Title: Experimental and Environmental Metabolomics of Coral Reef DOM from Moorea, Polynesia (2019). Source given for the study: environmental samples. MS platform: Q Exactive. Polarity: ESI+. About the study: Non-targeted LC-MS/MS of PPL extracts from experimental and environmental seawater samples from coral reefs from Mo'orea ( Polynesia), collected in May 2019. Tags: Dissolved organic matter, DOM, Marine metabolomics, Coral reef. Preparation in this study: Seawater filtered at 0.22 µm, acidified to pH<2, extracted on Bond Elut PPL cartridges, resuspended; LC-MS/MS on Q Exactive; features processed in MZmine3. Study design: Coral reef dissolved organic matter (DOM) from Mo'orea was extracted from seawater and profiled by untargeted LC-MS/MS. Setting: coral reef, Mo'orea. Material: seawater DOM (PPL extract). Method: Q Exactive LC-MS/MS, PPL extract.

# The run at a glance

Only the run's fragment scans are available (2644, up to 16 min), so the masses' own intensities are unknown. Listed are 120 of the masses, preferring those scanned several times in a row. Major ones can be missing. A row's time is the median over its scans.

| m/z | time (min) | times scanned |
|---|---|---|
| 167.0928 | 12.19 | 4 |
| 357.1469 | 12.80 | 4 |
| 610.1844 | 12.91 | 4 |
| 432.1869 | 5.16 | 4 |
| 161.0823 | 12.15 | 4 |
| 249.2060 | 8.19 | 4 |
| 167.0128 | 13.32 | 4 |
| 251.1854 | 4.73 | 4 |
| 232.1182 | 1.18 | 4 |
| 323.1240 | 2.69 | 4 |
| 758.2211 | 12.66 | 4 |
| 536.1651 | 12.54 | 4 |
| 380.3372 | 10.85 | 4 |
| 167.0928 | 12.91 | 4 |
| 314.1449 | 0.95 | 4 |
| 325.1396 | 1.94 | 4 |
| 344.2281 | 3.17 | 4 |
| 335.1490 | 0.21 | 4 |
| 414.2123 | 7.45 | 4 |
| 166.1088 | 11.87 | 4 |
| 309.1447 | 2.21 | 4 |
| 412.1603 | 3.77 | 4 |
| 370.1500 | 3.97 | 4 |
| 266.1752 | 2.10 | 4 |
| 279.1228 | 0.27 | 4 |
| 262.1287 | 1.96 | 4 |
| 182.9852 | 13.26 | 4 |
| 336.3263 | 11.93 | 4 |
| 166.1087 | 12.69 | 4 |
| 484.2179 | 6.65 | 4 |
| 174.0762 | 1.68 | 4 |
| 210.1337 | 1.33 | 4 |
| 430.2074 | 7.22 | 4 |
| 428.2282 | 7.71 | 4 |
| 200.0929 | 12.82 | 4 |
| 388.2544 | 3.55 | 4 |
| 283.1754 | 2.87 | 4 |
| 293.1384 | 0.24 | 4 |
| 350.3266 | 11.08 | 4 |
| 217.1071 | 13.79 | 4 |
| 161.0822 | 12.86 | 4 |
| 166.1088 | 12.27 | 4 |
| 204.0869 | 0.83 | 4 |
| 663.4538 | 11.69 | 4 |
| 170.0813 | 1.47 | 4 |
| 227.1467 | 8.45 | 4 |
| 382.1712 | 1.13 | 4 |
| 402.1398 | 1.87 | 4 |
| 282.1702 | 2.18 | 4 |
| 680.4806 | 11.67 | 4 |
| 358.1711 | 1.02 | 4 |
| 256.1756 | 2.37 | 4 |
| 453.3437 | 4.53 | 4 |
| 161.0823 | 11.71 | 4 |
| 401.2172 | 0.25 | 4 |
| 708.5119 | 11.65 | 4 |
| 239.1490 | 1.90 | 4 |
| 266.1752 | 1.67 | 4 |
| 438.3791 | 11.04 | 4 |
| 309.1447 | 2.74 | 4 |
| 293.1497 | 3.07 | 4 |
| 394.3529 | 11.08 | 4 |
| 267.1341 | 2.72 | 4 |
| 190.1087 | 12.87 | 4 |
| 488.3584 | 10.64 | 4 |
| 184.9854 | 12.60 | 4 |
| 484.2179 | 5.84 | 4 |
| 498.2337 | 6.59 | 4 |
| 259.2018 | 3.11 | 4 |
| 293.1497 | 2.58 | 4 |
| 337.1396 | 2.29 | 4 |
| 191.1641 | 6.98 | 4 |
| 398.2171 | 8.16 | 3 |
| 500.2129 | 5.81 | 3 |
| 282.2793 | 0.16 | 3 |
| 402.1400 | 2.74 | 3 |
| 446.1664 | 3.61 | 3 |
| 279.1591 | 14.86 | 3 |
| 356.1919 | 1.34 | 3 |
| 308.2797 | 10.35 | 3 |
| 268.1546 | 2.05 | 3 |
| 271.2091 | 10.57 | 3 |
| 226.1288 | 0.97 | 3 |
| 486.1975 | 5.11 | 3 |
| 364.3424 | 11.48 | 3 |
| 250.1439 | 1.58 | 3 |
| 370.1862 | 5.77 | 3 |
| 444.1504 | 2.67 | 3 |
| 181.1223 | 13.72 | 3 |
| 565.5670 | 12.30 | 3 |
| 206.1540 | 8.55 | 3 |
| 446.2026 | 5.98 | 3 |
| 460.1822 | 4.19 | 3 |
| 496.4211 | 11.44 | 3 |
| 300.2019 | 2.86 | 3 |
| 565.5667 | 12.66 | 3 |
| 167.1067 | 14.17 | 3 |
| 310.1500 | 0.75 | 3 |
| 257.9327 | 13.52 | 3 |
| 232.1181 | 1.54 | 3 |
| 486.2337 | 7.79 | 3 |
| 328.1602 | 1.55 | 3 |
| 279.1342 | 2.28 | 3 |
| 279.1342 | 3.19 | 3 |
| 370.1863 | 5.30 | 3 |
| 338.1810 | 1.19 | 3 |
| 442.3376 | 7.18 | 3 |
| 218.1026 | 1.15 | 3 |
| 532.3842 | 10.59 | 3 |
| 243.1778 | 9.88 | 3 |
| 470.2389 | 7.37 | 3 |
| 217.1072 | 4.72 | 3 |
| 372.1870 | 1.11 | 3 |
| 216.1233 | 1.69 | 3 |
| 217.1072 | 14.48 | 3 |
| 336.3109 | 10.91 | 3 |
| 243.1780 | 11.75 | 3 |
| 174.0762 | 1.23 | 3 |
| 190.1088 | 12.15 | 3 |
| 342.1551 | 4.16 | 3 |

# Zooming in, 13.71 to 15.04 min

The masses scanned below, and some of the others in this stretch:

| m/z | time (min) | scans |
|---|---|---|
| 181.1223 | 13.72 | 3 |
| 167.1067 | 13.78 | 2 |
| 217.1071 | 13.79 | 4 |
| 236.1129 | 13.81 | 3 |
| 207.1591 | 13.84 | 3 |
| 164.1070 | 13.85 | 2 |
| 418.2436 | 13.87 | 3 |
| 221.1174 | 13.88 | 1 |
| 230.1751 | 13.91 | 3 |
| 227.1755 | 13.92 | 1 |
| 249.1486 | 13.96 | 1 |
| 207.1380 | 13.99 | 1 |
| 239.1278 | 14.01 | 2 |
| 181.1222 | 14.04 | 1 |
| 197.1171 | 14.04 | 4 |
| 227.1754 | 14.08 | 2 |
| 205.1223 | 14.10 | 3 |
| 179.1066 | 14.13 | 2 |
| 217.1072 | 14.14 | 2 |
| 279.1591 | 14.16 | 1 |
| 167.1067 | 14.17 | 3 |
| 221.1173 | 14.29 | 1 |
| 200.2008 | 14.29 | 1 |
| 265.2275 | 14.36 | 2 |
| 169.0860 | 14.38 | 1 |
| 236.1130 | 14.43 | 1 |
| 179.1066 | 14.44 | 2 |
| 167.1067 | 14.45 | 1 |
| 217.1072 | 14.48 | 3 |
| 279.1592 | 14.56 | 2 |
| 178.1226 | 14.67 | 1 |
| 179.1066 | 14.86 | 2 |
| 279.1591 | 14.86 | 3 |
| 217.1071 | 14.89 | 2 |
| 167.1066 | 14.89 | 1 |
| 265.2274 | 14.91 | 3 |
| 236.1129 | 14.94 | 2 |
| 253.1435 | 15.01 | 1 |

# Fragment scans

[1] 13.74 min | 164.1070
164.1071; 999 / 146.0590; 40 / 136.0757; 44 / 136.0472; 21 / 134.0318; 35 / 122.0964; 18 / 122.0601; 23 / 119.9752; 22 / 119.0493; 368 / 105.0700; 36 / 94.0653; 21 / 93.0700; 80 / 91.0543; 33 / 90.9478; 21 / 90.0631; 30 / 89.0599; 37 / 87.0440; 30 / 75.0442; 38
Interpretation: Ion C10H14NO+, likely [M+H]+ of C10H13NO; structure open. Confidence 0.92.
Assigned peaks: 164.1071 precursor; 136.0757 C8H10NO+; 122.0964 C8H12N+; 122.0601 C7H8NO+; 119.0493 C8H7O+; 105.0700 C8H9+; 94.0653 C6H8N+; 93.0700 C7H9+; 91.0543 C7H7+

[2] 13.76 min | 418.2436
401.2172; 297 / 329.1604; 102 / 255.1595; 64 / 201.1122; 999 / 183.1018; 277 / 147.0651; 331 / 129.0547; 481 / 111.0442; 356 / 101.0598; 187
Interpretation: Level 3: C20H32O8 | [M+NH4]+ | (AA-BD)2 cylic or isomer | O=C1CCCCC(=O)OCCCCOC(=O)CCCCC(=O)OCCCCO1.
Assigned peaks: 401.2172 C20H33O8+; 255.1595 C14H23O4+; 201.1122 C10H17O4+; 183.1018 C10H15O3+; 147.0651 C6H11O4+; 129.0547 C6H9O3+; 111.0442 C6H7O2+; 101.0598 C5H9O2+

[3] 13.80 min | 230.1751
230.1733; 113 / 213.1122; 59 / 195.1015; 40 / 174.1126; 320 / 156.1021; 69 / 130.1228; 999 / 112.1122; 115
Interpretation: C12H23NO3, seen as [M+H]+. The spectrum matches Icaridin, CCC(C)OC(=O)N1CCCCC1CCO (MSI level 2).
Assigned peaks: 230.1733 precursor; 174.1126 C8H16NO3+ (*OC(=O)N1CCCCC1CCO); 156.1021 C8H14NO2+ (*C(=O)N1CCCCC1CCO); 130.1228 C7H16NO+ (*N1CCCCC1CCO); 112.1122 C7H14N+

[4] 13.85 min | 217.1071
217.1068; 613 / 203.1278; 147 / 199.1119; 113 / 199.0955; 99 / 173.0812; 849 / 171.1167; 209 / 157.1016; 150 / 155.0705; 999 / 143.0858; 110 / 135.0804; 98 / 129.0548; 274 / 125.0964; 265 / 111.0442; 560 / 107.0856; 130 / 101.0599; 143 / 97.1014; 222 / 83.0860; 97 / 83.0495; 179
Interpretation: Tentative composition C10H17O5+. Confidence 0.89.
Assigned peaks: 217.1068 precursor; 173.0812 C8H13O4+; 155.0705 C8H11O3+; 135.0804 C9H11O+; 129.0548 C6H9O3+; 125.0964 C8H13O+; 111.0442 C6H7O2+; 107.0856 C8H11+; 101.0599 C5H9O2+; 97.1014 C7H13+; 83.0860 C6H11+; 83.0495 C5H7O+

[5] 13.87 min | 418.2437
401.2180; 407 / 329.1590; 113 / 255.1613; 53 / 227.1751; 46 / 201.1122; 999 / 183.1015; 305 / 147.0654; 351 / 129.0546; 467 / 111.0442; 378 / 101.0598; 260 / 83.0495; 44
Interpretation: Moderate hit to (AA-BD)2 cylic, O=C1CCCCC(=O)OCCCCOC(=O)CCCCC(=O)OCCCCO1; C20H32O8 as [M+NH4]+. The formula is firmer than the structure.
Assigned peaks: 401.2180 C20H33O8+; 201.1122 C10H17O4+; 183.1015 C10H15O3+; 147.0654 C6H11O4+; 129.0546 C6H9O3+; 111.0442 C6H7O2+; 101.0598 C5H9O2+; 83.0495 C5H7O+

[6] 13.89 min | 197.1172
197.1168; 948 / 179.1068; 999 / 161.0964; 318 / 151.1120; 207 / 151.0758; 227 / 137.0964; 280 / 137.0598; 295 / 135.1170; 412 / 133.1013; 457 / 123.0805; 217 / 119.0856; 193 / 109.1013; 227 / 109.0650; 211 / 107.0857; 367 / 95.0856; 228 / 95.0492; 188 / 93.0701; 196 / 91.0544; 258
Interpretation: Level 3: C11H16O3 | [M+H]+ | Loliolide or isomer | C1=C2C(C)(C)CC(O)CC2(C)OC1=O.
Assigned peaks: 197.1168 precursor; 179.1068 C11H15O2+; 161.0964 C11H13O+; 151.1120 C10H15O+; 151.0758 C9H11O2+; 137.0964 C9H13O+; 137.0598 C8H9O2+; 135.1170 C10H15+; 133.1013 C10H13+; 123.0805 C8H11O+; 119.0856 C9H11+; 109.1013 C8H13+; 109.0650 C7H9O+; 107.0857 C8H11+; 95.0856 C7H11+; 95.0492 C6H7O+; 93.0701 C7H9+; 91.0544 C7H7+

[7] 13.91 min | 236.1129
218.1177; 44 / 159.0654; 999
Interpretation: Likely triacetin, CC(=O)OCC(COC(C)=O)OC(C)=O (C9H14O6, [M+NH4]+). Confidence 0.78.
Chance of each structure for C9H14O6 [M+NH4]+: triacetin, CC(=O)OCC(COC(C)=O)OC(C)=O: 0.78; 1,1-diacetyloxypropan-2-yl acetate, CC(=O)OC(C)C(OC(C)=O)OC(C)=O: 0.04; other: 0.18
Assigned peaks: 159.0654 C7H11O4+

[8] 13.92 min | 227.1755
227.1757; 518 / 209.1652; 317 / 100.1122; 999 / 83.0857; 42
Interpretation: Ion formula C12H23N2O2+; adduct and structure open. Confidence 1.00.
Assigned peaks: 227.1757 precursor; 209.1652 C12H21N2O+; 100.1122 C6H14N+; 83.0857 C6H11+

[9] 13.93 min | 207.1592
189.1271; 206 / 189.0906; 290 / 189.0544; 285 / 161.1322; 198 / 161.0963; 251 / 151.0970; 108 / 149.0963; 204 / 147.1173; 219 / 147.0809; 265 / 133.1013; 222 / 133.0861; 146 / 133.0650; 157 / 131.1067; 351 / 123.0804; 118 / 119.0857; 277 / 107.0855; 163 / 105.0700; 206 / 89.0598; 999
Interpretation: Ion C10H23O4+, likely [M+H]+ of C10H22O4; structure open. Confidence 0.90.
Assigned peaks: 151.0970 C6H15O4+; 133.0861 C6H13O3+; 131.1067 C7H15O2+; 123.0804 C8H11O+; 119.0857 C9H11+; 107.0855 C8H11+; 105.0700 C8H9+; 89.0598 C4H9O2+

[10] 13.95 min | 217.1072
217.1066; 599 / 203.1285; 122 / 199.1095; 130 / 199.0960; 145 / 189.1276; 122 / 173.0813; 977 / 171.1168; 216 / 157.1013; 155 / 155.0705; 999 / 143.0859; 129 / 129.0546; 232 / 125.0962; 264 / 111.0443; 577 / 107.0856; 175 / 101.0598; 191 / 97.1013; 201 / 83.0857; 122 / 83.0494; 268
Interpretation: Tentative composition C10H17O5+. Confidence 0.88.
Assigned peaks: 217.1066 precursor; 199.0960 C10H15O4+; 173.0813 C8H13O4+; 155.0705 C8H11O3+; 129.0546 C6H9O3+; 125.0962 C8H13O+; 111.0443 C6H7O2+; 107.0856 C8H11+; 101.0598 C5H9O2+; 97.1013 C7H13+; 83.0857 C6H11+; 83.0494 C5H7O+

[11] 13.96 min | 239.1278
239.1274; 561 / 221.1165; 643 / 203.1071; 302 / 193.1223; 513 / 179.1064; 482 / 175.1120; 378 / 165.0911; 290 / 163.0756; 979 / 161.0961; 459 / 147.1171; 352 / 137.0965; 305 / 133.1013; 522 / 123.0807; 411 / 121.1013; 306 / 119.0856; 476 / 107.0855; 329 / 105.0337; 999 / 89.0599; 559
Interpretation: Ion C13H19O4+, likely [M+H]+ of C13H18O4; structure open. Confidence 0.97.
Assigned peaks: 239.1274 precursor; 221.1165 C13H17O3+; 203.1071 C13H15O2+; 193.1223 C12H17O2+; 179.1064 C11H15O2+; 175.1120 C12H15O+; 165.0911 C10H13O2+; 163.0756 C10H11O2+; 161.0961 C11H13O+; 147.1171 C11H15+; 137.0965 C9H13O+; 133.1013 C10H13+; 123.0807 C8H11O+; 121.1013 C9H13+; 119.0856 C9H11+; 107.0855 C8H11+; 105.0337 C7H5O+; 89.0599 C4H9O2+

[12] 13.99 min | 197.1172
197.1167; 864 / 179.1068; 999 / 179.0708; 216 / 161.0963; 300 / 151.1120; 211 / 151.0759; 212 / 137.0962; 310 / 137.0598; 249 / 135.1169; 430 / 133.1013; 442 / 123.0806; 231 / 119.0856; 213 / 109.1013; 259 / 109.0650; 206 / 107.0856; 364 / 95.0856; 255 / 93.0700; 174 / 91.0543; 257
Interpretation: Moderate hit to Loliolide, CC1(C)CC(O)CC2(C)OC(=O)C=C12; C11H16O3 as [M+H]+. The formula is firmer than the structure.
Assigned peaks: 197.1167 precursor; 179.1068 C11H15O2+; 161.0963 C11H13O+; 151.1120 C10H15O+; 151.0759 C9H11O2+; 137.0962 C9H13O+; 137.0598 C8H9O2+; 135.1169 C10H15+; 133.1013 C10H13+; 123.0806 C8H11O+; 119.0856 C9H11+; 109.1013 C8H13+; 109.0650 C7H9O+; 107.0856 C8H11+; 95.0856 C7H11+; 93.0700 C7H9+; 91.0543 C7H7+

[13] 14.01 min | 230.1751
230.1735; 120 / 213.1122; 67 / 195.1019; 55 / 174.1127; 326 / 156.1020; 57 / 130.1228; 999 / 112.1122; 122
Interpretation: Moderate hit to Icaridin, CCC(C)OC(=O)N1CCCCC1CCO; C12H23NO3 as [M+H]+. The formula is firmer than the structure.
Assigned peaks: 230.1735 precursor; 174.1127 C8H16NO3+; 156.1020 C8H14NO2+; 130.1228 C7H16NO+; 112.1122 C7H14N+

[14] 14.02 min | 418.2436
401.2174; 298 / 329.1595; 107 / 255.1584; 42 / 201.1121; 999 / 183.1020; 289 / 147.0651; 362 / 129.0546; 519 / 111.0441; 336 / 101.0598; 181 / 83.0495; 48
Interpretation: Level 3: C20H32O8 | [M+NH4]+ | (AA-BD)2 cylic or isomer | O=C1CCCCC(=O)OCCCCOC(=O)CCCCC(=O)OCCCCO1.
Assigned peaks: 401.2174 C20H33O8+; 255.1584 C14H23O4+; 201.1121 C10H17O4+; 183.1020 C10H15O3+; 147.0651 C6H11O4+; 129.0546 C6H9O3+; 111.0441 C6H7O2+; 101.0598 C5H9O2+; 83.0495 C5H7O+

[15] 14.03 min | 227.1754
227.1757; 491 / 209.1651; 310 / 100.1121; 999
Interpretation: Ion formula C12H23N2O2+; adduct and structure open. Confidence 1.00.
Assigned peaks: 227.1757 precursor; 209.1651 C12H21N2O+; 100.1121 C6H14N+

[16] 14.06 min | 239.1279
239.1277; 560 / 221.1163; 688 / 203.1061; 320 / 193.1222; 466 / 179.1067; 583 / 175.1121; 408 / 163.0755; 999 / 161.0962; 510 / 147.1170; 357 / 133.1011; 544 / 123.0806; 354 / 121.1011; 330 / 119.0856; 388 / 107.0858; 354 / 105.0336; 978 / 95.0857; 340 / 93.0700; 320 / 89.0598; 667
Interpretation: Ion C13H19O4+, likely [M+H]+ of C13H18O4; structure open. Confidence 0.96.
Assigned peaks: 239.1277 precursor; 203.1061 C13H15O2+; 193.1222 C12H17O2+; 179.1067 C11H15O2+; 175.1121 C12H15O+; 163.0755 C10H11O2+; 161.0962 C11H13O+; 147.1170 C11H15+; 133.1011 C10H13+; 123.0806 C8H11O+; 121.1011 C9H13+; 119.0856 C9H11+; 107.0858 C8H11+; 105.0336 C7H5O+; 95.0857 C7H11+; 93.0700 C7H9+; 89.0598 C4H9O2+

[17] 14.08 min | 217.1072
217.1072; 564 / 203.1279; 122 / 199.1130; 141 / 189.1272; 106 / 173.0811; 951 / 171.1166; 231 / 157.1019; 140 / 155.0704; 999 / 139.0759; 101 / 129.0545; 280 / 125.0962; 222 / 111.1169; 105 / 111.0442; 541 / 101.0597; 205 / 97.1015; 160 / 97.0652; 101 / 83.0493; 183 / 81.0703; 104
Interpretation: Ion formula C10H17O5+; adduct and structure open. Confidence 0.92.
Chance of each structure: Lactone G (AA-DEG), O=C1CCCCC(=O)OCCOCCO1 as [M+H]+: 0.20; bis(2-hydroxyethyl) hexanedioate, O=C(CCCCC(=O)OCCO)OCCO as [M+H-H2O]+: 0.16; bis(2-hydroxyethyl) 3-methylpentanedioate, CC(CC(=O)OCCO)CC(=O)OCCO as [M+H-H2O]+: 0.03; other: 0.61
Assigned peaks: 217.1072 precursor; 173.0811 C8H13O4+; 155.0704 C8H11O3+; 139.0759 C8H11O2+; 129.0545 C6H9O3+; 125.0962 C8H13O+; 111.1169 C8H15+; 111.0442 C6H7O2+; 101.0597 C5H9O2+; 97.1015 C7H13+; 97.0652 C6H9O+; 83.0493 C5H7O+; 81.0703 C6H9+

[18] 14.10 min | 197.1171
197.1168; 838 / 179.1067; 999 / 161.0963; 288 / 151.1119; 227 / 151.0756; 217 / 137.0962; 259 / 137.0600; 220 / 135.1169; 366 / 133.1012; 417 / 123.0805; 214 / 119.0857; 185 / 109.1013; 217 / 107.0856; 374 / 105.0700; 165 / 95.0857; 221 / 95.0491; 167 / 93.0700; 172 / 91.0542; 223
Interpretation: Level 3: C11H16O3 | [M+H]+ | Loliolide or isomer | CC1(C)CC(O)CC2(C)OC(=O)C=C12.
Assigned peaks: 197.1168 precursor; 179.1067 C11H15O2+; 161.0963 C11H13O+; 151.1119 C10H15O+; 151.0756 C9H11O2+; 137.0962 C9H13O+; 137.0600 C8H9O2+; 135.1169 C10H15+; 133.1012 C10H13+; 123.0805 C8H11O+; 119.0857 C9H11+; 109.1013 C8H13+; 107.0856 C8H11+; 105.0700 C8H9+; 95.0857 C7H11+; 95.0491 C6H7O+; 93.0700 C7H9+; 91.0542 C7H7+

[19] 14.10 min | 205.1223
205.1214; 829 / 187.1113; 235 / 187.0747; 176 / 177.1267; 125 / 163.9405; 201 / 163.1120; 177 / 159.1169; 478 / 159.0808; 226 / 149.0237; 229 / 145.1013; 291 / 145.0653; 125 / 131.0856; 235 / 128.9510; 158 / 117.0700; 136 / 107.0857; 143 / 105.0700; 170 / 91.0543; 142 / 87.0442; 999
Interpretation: Ion formula C13H17O2+; adduct and structure open. Confidence 1.00.
Assigned peaks: 205.1214 precursor; 187.1113 C13H15O+; 177.1267 C12H17O+; 163.1120 C11H15O+; 159.1169 C12H15+; 159.0808 C11H11O+; 145.1013 C11H13+; 145.0653 C10H9O+; 131.0856 C10H11+; 117.0700 C9H9+; 107.0857 C8H11+; 105.0700 C8H9+; 91.0543 C7H7+; 87.0442 C4H7O2+

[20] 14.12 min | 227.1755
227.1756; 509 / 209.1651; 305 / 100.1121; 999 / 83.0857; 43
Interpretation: Ion formula C12H23N2O2+; adduct and structure open. Confidence 1.00.
Assigned peaks: 227.1756 precursor; 209.1651 C12H21N2O+; 100.1121 C6H14N+; 83.0857 C6H11+

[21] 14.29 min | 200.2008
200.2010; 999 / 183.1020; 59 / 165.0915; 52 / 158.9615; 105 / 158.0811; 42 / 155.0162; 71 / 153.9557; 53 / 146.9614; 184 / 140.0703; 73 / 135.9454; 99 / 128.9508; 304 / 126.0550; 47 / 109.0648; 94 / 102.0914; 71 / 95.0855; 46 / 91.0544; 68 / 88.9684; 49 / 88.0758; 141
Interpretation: Tentative composition C12H26NO+.

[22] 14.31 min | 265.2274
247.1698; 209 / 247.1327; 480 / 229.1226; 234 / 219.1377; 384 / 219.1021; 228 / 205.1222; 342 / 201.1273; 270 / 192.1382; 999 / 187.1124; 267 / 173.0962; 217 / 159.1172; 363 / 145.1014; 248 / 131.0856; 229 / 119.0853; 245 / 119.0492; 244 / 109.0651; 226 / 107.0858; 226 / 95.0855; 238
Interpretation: Tentative composition C16H29N2O+. The call may need more than this one scan. Confidence 0.73.
Assigned peaks: 192.1382 C12H18NO+; 145.1014 C11H13+; 131.0856 C10H11+; 119.0853 C9H11+; 119.0492 C8H7O+; 109.0651 C7H9O+; 107.0858 C8H11+; 95.0855 C7H11+

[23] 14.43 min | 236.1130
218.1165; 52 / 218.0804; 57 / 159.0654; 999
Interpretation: Likely triacetin, CC(=O)OCC(COC(C)=O)OC(C)=O (C9H14O6, [M+NH4]+). Confidence 0.76.
Chance of each structure for C9H14O6 [M+NH4]+: triacetin, CC(=O)OCC(COC(C)=O)OC(C)=O: 0.76; 1,1-diacetyloxypropan-2-yl acetate, CC(=O)OC(C)C(OC(C)=O)OC(C)=O: 0.06; other: 0.18
Assigned peaks: 159.0654 C7H11O4+

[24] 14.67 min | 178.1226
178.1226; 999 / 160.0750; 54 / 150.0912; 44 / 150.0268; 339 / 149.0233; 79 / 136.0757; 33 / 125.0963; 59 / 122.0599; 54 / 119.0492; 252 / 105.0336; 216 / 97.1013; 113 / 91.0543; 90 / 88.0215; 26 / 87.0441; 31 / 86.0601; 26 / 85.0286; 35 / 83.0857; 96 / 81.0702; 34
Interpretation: Ion C11H16NO+, likely [M+H]+ of C11H15NO; structure open. Confidence 0.96.
Assigned peaks: 178.1226 precursor; 150.0912 C9H12NO+; 136.0757 C8H10NO+; 125.0963 C8H13O+; 122.0599 C7H8NO+; 119.0492 C8H7O+; 105.0336 C7H5O+; 97.1013 C7H13+; 91.0543 C7H7+; 86.0601 C4H8NO+; 83.0857 C6H11+; 81.0702 C6H9+

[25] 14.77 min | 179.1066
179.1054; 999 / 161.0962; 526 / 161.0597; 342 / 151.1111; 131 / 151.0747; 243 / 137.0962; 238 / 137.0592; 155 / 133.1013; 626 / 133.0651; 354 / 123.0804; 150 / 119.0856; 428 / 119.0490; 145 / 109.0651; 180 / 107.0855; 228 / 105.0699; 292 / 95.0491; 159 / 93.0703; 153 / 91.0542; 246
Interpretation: Ion C11H15O2+, likely [M+H]+ of C11H14O2; structure open. Confidence 0.75.
Chance of each structure: Loliolide, CC1(C)CC(O)CC2(C)OC(=O)C=C12 as [M+H-H2O]+: 0.19; 4a,7-dimethyl-6,8a-dihydro-5H-chromen-2-one, CC1=CC2OC(=O)C=CC2(C)CC1 as [M+H]+: 0.04; other: 0.77
Assigned peaks: 179.1054 precursor; 161.0962 C11H13O+; 151.1111 C10H15O+; 151.0747 C9H11O2+; 137.0962 C9H13O+; 137.0592 C8H9O2+; 133.1013 C10H13+; 133.0651 C9H9O+; 123.0804 C8H11O+; 119.0856 C9H11+; 119.0490 C8H7O+; 109.0651 C7H9O+; 107.0855 C8H11+; 105.0699 C8H9+; 95.0491 C6H7O+; 93.0703 C7H9+; 91.0542 C7H7+

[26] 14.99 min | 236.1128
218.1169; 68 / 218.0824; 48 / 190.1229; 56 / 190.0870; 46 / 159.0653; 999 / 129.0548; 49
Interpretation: Likely triacetin, CC(=O)OCC(COC(C)=O)OC(C)=O (C9H14O6, [M+NH4]+). Confidence 0.76.
Chance of each structure for C9H14O6 [M+NH4]+: triacetin, CC(=O)OCC(COC(C)=O)OC(C)=O: 0.76; 1,1-diacetyloxypropan-2-yl acetate, CC(=O)OC(C)C(OC(C)=O)OC(C)=O: 0.06; other: 0.18
Assigned peaks: 159.0653 C7H11O4+; 129.0548 C6H9O3+

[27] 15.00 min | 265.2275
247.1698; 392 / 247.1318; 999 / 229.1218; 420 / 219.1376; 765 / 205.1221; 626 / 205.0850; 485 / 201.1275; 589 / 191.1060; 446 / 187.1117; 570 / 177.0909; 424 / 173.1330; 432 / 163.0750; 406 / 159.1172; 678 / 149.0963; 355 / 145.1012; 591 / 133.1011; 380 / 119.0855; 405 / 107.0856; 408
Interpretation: Tentative composition C16H29N2O+. The call may need more than this one scan. Some main peaks are unassigned, so the spectrum may be mixed.

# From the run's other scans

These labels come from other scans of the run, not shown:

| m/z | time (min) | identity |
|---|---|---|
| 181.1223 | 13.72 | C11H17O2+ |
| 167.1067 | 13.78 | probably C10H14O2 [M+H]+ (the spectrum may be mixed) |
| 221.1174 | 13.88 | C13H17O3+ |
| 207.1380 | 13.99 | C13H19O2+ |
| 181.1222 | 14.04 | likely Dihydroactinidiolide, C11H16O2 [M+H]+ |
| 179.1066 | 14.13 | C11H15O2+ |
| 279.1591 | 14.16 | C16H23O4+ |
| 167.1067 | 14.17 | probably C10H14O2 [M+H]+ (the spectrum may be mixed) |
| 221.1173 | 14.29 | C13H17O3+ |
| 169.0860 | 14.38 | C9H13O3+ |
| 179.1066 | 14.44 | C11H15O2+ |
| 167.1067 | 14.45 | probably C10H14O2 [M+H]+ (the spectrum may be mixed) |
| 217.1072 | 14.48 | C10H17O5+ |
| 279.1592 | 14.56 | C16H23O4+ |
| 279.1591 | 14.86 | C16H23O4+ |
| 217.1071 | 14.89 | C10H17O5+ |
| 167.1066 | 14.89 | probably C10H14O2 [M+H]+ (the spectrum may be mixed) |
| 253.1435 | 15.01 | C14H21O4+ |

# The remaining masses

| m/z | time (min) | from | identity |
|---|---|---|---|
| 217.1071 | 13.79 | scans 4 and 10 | tentatively C10H17O5+ |
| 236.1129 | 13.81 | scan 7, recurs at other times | likely triacetin, C9H14O6 [M+NH4]+ (perhaps background, or a peak's tail) |
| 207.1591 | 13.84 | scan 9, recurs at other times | probably C10H22O4 [M+H]+ (perhaps background, or a peak's tail) |
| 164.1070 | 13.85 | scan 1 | probably C10H13NO [M+H]+ |
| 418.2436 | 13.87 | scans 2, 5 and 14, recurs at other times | tentatively (AA-BD)2 cylic or an isomer, C20H32O8 [M+NH4]+, usually a lab contaminant (perhaps background, or a peak's tail) |
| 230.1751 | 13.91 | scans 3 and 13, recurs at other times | putatively Icaridin, C12H23NO3 [M+H]+ (perhaps background, or a peak's tail) |
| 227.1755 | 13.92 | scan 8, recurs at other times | C12H23N2O2+ (perhaps background, or a peak's tail) |
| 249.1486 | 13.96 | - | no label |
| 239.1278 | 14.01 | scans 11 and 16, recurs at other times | probably C13H18O4 [M+H]+ (perhaps background, or a peak's tail) |
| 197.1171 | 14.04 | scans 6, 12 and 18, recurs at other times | tentatively Loliolide or an isomer, C11H16O3 [M+H]+ (perhaps background, or a peak's tail) |
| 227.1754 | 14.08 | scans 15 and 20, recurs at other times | C12H23N2O2+ (perhaps background, or a peak's tail) |
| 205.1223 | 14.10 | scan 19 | C13H17O2+ |
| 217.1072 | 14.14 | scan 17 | C10H17O5+ |
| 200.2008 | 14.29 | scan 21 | tentatively C12H26NO+ |
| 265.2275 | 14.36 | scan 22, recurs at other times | tentatively C16H29N2O+ (perhaps background, or a peak's tail) |
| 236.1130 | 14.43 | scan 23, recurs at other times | likely triacetin, C9H14O6 [M+NH4]+ (perhaps background, or a peak's tail) |
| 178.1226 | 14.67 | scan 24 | probably C11H15NO [M+H]+ |
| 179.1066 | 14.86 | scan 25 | probably C11H14O2 [M+H]+ |
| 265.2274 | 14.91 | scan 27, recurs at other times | tentatively C16H29N2O+ (the spectrum may be mixed) (perhaps background, or a peak's tail) |
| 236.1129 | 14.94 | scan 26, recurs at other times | likely triacetin, C9H14O6 [M+NH4]+ (perhaps background, or a peak's tail) |